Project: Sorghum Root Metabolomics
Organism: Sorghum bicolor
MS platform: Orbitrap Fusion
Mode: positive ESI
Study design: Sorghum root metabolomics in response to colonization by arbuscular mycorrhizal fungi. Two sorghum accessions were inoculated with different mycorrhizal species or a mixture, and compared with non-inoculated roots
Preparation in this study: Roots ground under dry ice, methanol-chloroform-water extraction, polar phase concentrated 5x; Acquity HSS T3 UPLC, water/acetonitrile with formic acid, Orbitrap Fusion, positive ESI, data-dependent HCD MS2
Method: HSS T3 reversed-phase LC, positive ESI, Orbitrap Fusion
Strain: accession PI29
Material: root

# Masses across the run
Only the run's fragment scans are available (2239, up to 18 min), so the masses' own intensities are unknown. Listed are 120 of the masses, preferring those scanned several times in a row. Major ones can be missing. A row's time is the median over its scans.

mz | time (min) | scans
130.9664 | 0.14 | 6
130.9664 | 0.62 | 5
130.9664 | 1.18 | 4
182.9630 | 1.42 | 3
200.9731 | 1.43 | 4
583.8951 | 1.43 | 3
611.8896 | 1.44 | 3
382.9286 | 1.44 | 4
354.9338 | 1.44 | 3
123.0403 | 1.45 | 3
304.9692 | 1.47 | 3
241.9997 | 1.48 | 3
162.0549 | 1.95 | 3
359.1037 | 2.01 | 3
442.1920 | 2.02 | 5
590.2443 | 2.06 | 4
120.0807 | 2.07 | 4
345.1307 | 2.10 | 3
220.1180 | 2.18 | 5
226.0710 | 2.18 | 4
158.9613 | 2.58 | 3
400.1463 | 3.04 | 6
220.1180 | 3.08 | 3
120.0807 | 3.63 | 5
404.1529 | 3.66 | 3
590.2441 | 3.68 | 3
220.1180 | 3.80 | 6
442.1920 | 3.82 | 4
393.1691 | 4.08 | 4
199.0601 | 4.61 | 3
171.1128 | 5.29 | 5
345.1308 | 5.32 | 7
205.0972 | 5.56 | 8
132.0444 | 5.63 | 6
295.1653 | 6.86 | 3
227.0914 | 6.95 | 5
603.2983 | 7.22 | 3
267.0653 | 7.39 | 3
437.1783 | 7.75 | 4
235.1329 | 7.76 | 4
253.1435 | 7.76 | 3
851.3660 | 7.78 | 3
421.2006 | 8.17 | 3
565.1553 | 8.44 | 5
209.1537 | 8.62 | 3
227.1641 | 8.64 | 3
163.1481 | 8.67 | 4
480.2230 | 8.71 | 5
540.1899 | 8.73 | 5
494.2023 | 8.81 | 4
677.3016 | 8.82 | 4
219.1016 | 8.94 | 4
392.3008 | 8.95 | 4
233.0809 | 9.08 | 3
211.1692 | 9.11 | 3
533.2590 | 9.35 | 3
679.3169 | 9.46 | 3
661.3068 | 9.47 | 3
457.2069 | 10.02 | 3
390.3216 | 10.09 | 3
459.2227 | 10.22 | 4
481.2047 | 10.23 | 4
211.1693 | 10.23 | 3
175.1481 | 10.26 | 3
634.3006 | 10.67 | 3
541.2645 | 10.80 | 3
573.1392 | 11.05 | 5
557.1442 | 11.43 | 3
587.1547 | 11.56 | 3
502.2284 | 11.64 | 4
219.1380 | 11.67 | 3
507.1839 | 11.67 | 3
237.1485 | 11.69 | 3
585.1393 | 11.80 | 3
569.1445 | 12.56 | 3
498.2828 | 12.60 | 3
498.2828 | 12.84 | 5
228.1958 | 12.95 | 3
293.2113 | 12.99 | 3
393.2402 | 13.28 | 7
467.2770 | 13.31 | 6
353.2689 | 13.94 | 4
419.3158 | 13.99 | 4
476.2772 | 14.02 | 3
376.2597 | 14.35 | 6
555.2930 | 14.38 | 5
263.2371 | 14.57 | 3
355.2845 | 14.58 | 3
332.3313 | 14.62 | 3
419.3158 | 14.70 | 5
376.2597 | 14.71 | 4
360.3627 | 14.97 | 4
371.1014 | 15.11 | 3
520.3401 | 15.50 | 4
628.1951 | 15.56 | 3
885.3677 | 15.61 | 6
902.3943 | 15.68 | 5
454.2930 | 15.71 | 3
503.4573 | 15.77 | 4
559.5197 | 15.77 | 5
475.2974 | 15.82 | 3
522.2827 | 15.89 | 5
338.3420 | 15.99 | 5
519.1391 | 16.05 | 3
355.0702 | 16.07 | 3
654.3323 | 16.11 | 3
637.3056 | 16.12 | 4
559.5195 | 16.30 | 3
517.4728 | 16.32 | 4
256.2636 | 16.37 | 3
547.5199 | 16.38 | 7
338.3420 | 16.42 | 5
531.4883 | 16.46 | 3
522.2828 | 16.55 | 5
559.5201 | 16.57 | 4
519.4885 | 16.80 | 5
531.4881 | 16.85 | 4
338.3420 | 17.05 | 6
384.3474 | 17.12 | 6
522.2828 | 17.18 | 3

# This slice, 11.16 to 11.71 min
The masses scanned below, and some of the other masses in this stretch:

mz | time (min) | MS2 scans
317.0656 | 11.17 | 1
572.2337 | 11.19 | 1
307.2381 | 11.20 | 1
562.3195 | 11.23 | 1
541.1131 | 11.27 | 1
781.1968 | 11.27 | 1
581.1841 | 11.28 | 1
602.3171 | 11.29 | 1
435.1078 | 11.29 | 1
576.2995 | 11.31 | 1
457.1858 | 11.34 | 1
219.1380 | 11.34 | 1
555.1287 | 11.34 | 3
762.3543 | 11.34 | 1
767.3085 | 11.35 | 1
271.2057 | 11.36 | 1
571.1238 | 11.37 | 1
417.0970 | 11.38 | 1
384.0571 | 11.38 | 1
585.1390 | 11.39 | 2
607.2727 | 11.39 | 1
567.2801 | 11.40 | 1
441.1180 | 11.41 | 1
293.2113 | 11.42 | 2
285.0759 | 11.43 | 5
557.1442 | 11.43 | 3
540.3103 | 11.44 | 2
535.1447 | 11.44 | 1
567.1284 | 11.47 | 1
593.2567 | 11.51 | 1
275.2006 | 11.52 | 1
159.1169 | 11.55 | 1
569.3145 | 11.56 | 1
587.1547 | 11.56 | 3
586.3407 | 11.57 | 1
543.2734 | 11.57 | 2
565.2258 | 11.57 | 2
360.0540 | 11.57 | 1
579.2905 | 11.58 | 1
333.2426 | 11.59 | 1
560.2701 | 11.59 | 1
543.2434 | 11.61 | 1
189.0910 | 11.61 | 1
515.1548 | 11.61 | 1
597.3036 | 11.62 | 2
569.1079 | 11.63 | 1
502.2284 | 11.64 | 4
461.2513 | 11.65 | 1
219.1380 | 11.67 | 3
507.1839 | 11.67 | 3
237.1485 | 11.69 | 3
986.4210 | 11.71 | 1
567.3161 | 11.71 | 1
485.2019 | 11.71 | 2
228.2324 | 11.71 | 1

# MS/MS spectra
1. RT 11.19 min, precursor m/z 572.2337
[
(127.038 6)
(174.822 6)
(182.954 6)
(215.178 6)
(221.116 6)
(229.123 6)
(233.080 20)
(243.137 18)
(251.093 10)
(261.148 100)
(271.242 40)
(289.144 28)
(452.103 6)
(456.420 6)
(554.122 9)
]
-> Likely formula C26H34O13 ([M+NH4]+, ion C26H38NO13+).
Fragment ions: 261.148 C16H21O3+ | 251.093 C16H13NO2+• | 243.137 C16H19O2+ | 233.080 C13H13O4+ | 221.116 C13H17O3+ | 215.178 C16H23+ | 127.038 C6H7O3+

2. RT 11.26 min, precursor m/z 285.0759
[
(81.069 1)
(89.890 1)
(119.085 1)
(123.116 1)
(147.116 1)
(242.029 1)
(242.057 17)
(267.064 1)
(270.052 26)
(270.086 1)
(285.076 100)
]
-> Tentatively Acacetin, COc1ccc(-c2cc(=O)c3c(O)cc(O)cc3o2)cc1 or a related isomer (C16H12O5, [M+H]+).
Chance of each structure for C16H12O5 [M+H]+: Acacetin, COc1ccc(-c2cc(=O)c3c(O)cc(O)cc3o2)cc1 (0.21) | Genkwanin, COc1cc(O)c2c(=O)cc(-c3ccc(O)cc3)oc2c1 (0.08) | not listed (0.71)
Fragment ions: 285.076 C16H13O5+ (precursor) | 270.052 C15H10O5+• | 267.064 C16H11O4+ loss of H2O | 242.057 C14H10O4+•

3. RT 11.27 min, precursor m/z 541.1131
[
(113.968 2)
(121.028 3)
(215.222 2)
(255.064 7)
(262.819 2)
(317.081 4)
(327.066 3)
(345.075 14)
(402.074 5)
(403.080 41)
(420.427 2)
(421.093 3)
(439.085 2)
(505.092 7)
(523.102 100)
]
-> Likely formula C30H20O10 ([M+H]+, ion C30H21O10+).
Fragment ions: 523.102 C30H19O9+ loss of H2O | 505.092 C30H17O8+ loss of 2 H2O | 403.080 C23H15O7+ | 345.075 C21H13O5+ | 255.064 C15H11O4+

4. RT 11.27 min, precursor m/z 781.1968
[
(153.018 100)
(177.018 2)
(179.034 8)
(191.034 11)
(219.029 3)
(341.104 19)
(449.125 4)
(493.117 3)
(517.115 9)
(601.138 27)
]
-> Best ion formula, uncertain: C38H37O18+.
Fragment ions: 601.138 C25H29O17+ | 191.034 C10H7O4+ | 179.034 C9H7O4+ | 153.018 C7H5O4+

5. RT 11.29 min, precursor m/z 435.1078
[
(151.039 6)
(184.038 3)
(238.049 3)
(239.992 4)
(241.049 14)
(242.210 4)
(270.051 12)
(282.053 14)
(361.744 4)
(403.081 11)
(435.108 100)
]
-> Unassigned.

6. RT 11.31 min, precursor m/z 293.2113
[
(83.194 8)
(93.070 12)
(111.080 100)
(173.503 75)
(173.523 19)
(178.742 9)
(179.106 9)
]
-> Likely formula C18H28O3 ([M+H]+, ion C18H29O3+).
Fragment ions: 179.106 C11H15O2+ | 111.080 C7H11O+ | 93.070 C7H9+

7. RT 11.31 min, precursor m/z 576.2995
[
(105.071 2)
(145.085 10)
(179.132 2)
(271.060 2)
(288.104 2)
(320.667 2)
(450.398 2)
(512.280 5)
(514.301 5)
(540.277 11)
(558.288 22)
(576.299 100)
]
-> Neutral losses: H2O to 558.288, 2 H2O to 540.277. By mass alone: 145.085 C7H13O3+.

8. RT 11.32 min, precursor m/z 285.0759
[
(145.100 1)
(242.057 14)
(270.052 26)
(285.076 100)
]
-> The ion is C16H13O5+.
Chance of each structure: 2-(3-hydroxy-4-methoxyphenyl)chromenylium-5,7-diol, COc1ccc(-c2ccc3c(O)cc(O)cc3[o+]2)cc1O as [M]+ (0.24) | Obtusifolin, COc1c(O)c(C)cc2c1C(=O)c1c(O)cccc1C2=O as [M+H]+ (0.06) | not listed (0.70)
Fragment ions: 285.076 C16H13O5+ (precursor) | 270.052 C15H10O5+• | 242.057 C14H10O4+•

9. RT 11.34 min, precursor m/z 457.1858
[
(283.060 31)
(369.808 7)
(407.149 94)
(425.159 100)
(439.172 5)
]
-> The ion is C25H29O8+.

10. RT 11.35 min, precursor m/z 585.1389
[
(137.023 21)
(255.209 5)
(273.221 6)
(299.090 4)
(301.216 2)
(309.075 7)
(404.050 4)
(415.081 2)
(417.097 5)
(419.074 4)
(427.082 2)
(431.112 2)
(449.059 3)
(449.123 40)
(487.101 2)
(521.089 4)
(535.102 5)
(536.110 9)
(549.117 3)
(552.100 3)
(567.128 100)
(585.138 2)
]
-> Best ion formula, uncertain: C32H25O11+.
Fragment ions: 585.138 C32H25O11+ (precursor) | 567.128 C32H23O10+ loss of H2O | 535.102 C31H19O9+ | 449.123 C25H21O8+ | 417.097 C24H17O7+ | 309.075 C18H13O5+ | 299.090 C17H15O5+ | 137.023 C7H5O3+

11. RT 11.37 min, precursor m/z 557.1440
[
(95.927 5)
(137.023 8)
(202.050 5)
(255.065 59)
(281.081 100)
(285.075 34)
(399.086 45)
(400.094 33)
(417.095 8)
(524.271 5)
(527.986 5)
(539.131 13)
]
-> Best ion formula, uncertain: C31H25O10+.
Chance of each structure for C31H24O10 [M+H]+: CC(Cc1ccc(Oc2ccc(C(=O)O)c(C(=O)O)c2)cc1)c1ccc(Oc2ccc(C(=O)O)c(C(=O)O)c2)cc1 (0.12) | CC(C)(c1ccc(Oc2ccc(C(=O)O)c(C(=O)O)c2)cc1)c1ccc(Oc2ccc(C(=O)O)c(C(=O)O)c2)cc1 (0.07) | CC(C)(c1ccc(Oc2ccc(C(=O)O)c(C(=O)O)c2)cc1)c1ccc(Oc2cccc(C(=O)O)c2C(=O)O)cc1 (0.05) | not listed (0.76)
Fragment ions: 539.131 C31H23O9+ loss of H2O | 417.095 C24H17O7+ | 285.075 C16H13O5+ | 281.081 C17H13O4+ | 255.065 C15H11O4+ | 137.023 C7H5O3+

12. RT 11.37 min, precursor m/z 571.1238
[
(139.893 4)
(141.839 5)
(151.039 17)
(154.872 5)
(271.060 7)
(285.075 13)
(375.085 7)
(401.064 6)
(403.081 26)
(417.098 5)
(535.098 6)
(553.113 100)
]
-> Likely formula C31H22O11 ([M+H]+, ion C31H23O11+).

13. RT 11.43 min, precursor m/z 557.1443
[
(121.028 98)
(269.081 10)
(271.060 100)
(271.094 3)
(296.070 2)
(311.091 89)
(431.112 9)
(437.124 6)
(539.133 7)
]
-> Likely formula C31H24O10 ([M+H]+, ion C31H25O10+).
Fragment ions: 539.133 C31H23O9+ loss of H2O | 431.112 C25H19O7+ | 311.091 C18H15O5+ | 271.060 C15H11O5+ | 269.081 C16H13O4+ | 121.028 C7H5O2+

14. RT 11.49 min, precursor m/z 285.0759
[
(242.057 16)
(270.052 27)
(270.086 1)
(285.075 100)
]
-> Tentatively Acacetin, COc1ccc(-c2cc(=O)c3c(O)cc(O)cc3o2)cc1 or a related isomer (C16H12O5, [M+H]+).
Chance of each structure for C16H12O5 [M+H]+: Acacetin, COc1ccc(-c2cc(=O)c3c(O)cc(O)cc3o2)cc1 (0.10) | Genkwanin, COc1cc(O)c2c(=O)cc(-c3ccc(O)cc3)oc2c1 (0.08) | not listed (0.82)
Fragment ions: 285.075 C16H13O5+ (precursor) | 270.052 C15H10O5+• | 242.057 C14H10O4+•

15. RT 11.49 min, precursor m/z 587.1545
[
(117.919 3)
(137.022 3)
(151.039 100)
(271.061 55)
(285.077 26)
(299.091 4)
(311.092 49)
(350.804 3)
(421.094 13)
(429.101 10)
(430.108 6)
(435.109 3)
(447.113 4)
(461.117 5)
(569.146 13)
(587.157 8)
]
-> Best ion formula, uncertain: C32H27O11+. This scan alone may not settle the call.

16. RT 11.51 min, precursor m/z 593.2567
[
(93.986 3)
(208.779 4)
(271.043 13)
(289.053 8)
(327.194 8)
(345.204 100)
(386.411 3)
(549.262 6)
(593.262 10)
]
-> Likely formula C28H42O12 ([M+Na]+, ion C28H42NaO12+).
Fragment ions: 345.204 C21H29O4+ | 327.194 C21H27O3+ | 289.053 C9H14NaO9+

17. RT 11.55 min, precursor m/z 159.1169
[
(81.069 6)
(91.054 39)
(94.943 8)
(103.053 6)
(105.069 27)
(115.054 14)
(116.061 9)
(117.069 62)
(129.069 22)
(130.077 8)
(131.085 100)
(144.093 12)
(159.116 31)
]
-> The ion is C12H15+.
Fragment ions: 159.116 C12H15+ (precursor) | 144.093 C11H12+• | 131.085 C10H11+ loss of C2H4 | 129.069 C10H9+ loss of C2H6 | 117.069 C9H9+ loss of C3H6 | 115.054 C9H7+ loss of C3H8 | 105.069 C8H9+ loss of C4H6 | 103.053 C8H7+ loss of C4H8 | 91.054 C7H7+ loss of C5H8 | 81.069 C6H9+ loss of C6H6

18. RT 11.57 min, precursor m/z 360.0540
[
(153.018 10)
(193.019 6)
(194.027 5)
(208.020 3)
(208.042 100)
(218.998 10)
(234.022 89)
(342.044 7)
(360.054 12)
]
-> Likely formula C17H13NO6S ([M+H]+, ion C17H14NO6S+).
Fragment ions: 360.054 C17H14NO6S+ (precursor) | 234.022 C11H8NO3S+ | 208.042 C10H10NO2S+ | 194.027 C9H8NO2S+ | 153.018 C7H5O4+

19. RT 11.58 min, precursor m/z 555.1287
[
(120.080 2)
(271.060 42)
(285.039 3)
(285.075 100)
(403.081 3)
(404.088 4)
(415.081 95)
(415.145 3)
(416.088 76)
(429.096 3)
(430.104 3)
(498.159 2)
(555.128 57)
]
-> Likely formula C31H22O10 ([M+H]+, ion C31H23O10+). This scan alone may not settle the call.
Fragment ions: 555.128 C31H23O10+ (precursor) | 416.088 C24H16O7+• | 415.081 C24H15O7+ | 285.075 C16H13O5+ | 271.060 C15H11O5+

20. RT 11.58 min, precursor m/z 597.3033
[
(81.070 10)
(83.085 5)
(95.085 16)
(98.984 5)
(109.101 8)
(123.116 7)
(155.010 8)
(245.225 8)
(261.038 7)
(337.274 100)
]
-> The ion is C27H50O12P+.

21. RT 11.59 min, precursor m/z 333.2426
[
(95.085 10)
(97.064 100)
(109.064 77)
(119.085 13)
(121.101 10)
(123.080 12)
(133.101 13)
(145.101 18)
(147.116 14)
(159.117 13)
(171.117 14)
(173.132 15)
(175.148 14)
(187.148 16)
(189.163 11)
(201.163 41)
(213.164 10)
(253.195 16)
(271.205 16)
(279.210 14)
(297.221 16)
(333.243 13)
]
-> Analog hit: testosterone acetate | CC(=O)OC1CCC2C3CCC4=CC(=O)CCC4(C)C3CCC12C | [M+H]+ | delta +2.0157 | +H2. Ion C21H33O3+, neutral C21H32O3. Reads as two more hydrogens (a reduced form). The link is tentative.
Fragment ions: 333.243 C21H33O3+ (precursor) | 271.205 C19H27O+ loss of C2H6O2 | 253.195 C19H25+ | 213.164 C16H21+ | 201.163 C15H21+ | 189.163 C14H21+ | 187.148 C14H19+ | 175.148 C13H19+ | 173.132 C13H17+ | 171.117 C13H15+ | 159.117 C12H15+ | 147.116 C11H15+ | 145.101 C11H13+ | 133.101 C10H13+ | 123.080 C8H11O+ | 121.101 C9H13+ | 119.085 C9H11+ | 109.064 C7H9O+ | 97.064 C6H9O+ | 95.085 C7H11+

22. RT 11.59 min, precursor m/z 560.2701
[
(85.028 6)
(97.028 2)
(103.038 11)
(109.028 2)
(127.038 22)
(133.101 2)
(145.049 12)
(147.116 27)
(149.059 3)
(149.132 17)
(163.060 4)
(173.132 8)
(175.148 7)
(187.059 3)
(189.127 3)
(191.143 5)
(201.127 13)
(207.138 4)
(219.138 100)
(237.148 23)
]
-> Likely formula C26H38O12 ([M+NH4]+, ion C26H42NO12+).
Fragment ions: 237.148 C14H21O3+ | 219.138 C14H19O2+ | 207.138 C13H19O2+ | 201.127 C14H17O+ | 191.143 C13H19O+ | 175.148 C13H19+ | 173.132 C13H17+ | 149.132 C11H17+ | 147.116 C11H15+ | 145.049 C6H9O4+ | 127.038 C6H7O3+ | 103.038 C4H7O3+ | 85.028 C4H5O2+

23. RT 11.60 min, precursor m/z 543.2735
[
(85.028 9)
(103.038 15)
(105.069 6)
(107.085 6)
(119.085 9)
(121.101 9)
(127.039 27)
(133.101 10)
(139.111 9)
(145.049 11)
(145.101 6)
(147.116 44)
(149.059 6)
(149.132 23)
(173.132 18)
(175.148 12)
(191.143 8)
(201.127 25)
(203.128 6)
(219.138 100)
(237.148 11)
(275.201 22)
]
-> By mass alone: 173.132 C13H17+, 149.132 C11H17+, 147.116 C11H15+, 145.101 C11H13+, 145.049 C6H9O4+, 139.111 C9H15O+, 133.101 C10H13+, 127.039 C6H7O3+, 121.101 C9H13+, 119.085 C9H11+, 107.085 C8H11+, 105.069 C8H9+, 103.038 C4H7O3+, 85.028 C4H5O2+.

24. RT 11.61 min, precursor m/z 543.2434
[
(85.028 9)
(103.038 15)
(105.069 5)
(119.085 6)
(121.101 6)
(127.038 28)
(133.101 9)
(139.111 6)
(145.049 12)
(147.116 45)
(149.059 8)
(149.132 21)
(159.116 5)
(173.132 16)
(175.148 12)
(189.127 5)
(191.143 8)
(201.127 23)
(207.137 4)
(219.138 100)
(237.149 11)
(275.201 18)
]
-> Comes out with scan 22, and together they fit one molecule, C26H38O12, as [M+NH4]+ there and [M+H]+ here. That would make the ion C26H39O12+.
Fragment ions: 237.149 C14H21O3+ | 219.138 C14H19O2+ | 207.137 C13H19O2+ | 201.127 C14H17O+ | 191.143 C13H19O+ | 189.127 C13H17O+ | 175.148 C13H19+ | 173.132 C13H17+ | 159.116 C12H15+ | 149.132 C11H17+ | 149.059 C9H9O2+ | 147.116 C11H15+ | 145.049 C6H9O4+ | 139.111 C9H15O+ | 133.101 C10H13+ | 127.038 C6H7O3+ | 121.101 C9H13+ | 119.085 C9H11+ | 105.069 C8H9+ | 103.038 C4H7O3+ | 85.028 C4H5O2+

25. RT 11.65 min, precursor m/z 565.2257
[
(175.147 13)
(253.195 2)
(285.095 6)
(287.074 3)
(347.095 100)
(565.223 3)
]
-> Comes out with scan 22, and the two masses fit one molecule, C26H38O12, as [M+NH4]+ there and [M+Na]+ here. The ion is then C26H38NaO12+.

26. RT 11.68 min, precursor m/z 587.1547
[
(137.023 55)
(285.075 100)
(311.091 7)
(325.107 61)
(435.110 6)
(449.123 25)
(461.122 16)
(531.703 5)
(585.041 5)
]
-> Likely formula C32H26O11 ([M+H]+, ion C32H27O11+).
Fragment ions: 461.122 C26H21O8+ | 325.107 C19H17O5+ | 311.091 C18H15O5+ | 285.075 C16H13O5+ | 137.023 C7H5O3+

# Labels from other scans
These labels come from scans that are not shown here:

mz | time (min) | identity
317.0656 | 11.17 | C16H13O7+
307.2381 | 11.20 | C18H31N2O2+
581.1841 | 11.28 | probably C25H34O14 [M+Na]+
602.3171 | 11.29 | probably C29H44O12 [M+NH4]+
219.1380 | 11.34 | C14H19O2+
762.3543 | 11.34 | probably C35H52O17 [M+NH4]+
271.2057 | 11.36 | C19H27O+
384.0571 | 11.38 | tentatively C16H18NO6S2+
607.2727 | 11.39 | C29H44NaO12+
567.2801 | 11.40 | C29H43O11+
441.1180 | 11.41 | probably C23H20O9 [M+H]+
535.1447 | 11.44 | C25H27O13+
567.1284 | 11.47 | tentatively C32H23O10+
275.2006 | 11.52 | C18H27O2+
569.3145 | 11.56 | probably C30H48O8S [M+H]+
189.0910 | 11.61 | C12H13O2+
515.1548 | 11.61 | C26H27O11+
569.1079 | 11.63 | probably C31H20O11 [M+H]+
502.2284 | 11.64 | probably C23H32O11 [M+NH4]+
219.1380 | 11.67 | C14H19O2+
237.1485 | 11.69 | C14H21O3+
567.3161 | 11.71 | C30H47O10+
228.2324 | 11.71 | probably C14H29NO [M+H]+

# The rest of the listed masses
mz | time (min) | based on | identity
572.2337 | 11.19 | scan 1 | probably C26H34O13 [M+NH4]+
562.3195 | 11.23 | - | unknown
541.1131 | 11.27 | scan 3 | probably C30H20O10 [M+H]+
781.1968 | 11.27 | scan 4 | tentatively C38H37O18+
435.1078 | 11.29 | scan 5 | unknown
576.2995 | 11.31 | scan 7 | unknown
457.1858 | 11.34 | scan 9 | probably C25H29O8+
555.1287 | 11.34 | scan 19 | probably C31H22O10 [M+H]+
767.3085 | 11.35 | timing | probably [M+Na]+ of the molecule that gives 762.3543 (C35H52O17)
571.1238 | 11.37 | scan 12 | probably C31H22O11 [M+H]+
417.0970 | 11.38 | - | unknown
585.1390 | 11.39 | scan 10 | tentatively C32H25O11+
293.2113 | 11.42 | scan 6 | probably C18H28O3 [M+H]+
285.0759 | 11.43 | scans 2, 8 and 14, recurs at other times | tentatively Acacetin or an isomer, C16H12O5 [M+H]+ (perhaps background, or a peak's tail)
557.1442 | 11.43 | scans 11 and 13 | probably C31H24O10 [M+H]+
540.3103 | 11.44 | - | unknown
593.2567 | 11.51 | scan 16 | probably C28H42O12 [M+Na]+
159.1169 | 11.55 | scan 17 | C12H15+
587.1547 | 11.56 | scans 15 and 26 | probably C32H26O11 [M+H]+
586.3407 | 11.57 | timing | probably [M+NH4]+ of the molecule that gives 569.3145 (C30H48O8S)
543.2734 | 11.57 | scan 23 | unknown
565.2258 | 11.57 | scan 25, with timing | probably [M+Na]+ of the molecule that gives 560.2701 (C26H38O12)
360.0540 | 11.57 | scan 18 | probably C17H13NO6S [M+H]+
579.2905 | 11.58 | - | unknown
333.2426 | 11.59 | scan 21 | probably C21H32O3 [M+H]+
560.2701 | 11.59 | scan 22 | probably C26H38O12 [M+NH4]+
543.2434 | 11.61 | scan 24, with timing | probably [M+H]+ of the molecule that gives 560.2701 (C26H38O12)
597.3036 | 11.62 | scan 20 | probably C27H50O12P+
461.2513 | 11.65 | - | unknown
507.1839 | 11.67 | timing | probably [M+Na]+ of the molecule that gives 502.2284 (C23H32O11)
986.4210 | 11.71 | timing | probably [2M+NH4]+ of the molecule that gives 502.2284 (C23H32O11)
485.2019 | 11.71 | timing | probably [M+H]+ of the molecule that gives 502.2284 (C23H32O11)

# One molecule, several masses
- At 11.34 min, 2 masses probably come from one molecule, C35H52O17: 762.3543 [M+NH4]+ and 767.3085 [M+Na]+.
- At 11.56 min, 2 masses probably come from one molecule, C30H48O8S: 569.3145 [M+H]+ and 586.3407 [M+NH4]+.
- At 11.59 min, 3 masses probably come from one molecule, C26H38O12: 560.2701 [M+NH4]+, 543.2434 [M+H]+ and 565.2258 [M+Na]+.
- At 11.64 min, 4 masses probably come from one molecule, C23H32O11: 502.2284 [M+NH4]+, 485.2019 [M+H]+, 507.1839 [M+Na]+ and 986.4210 [2M+NH4]+.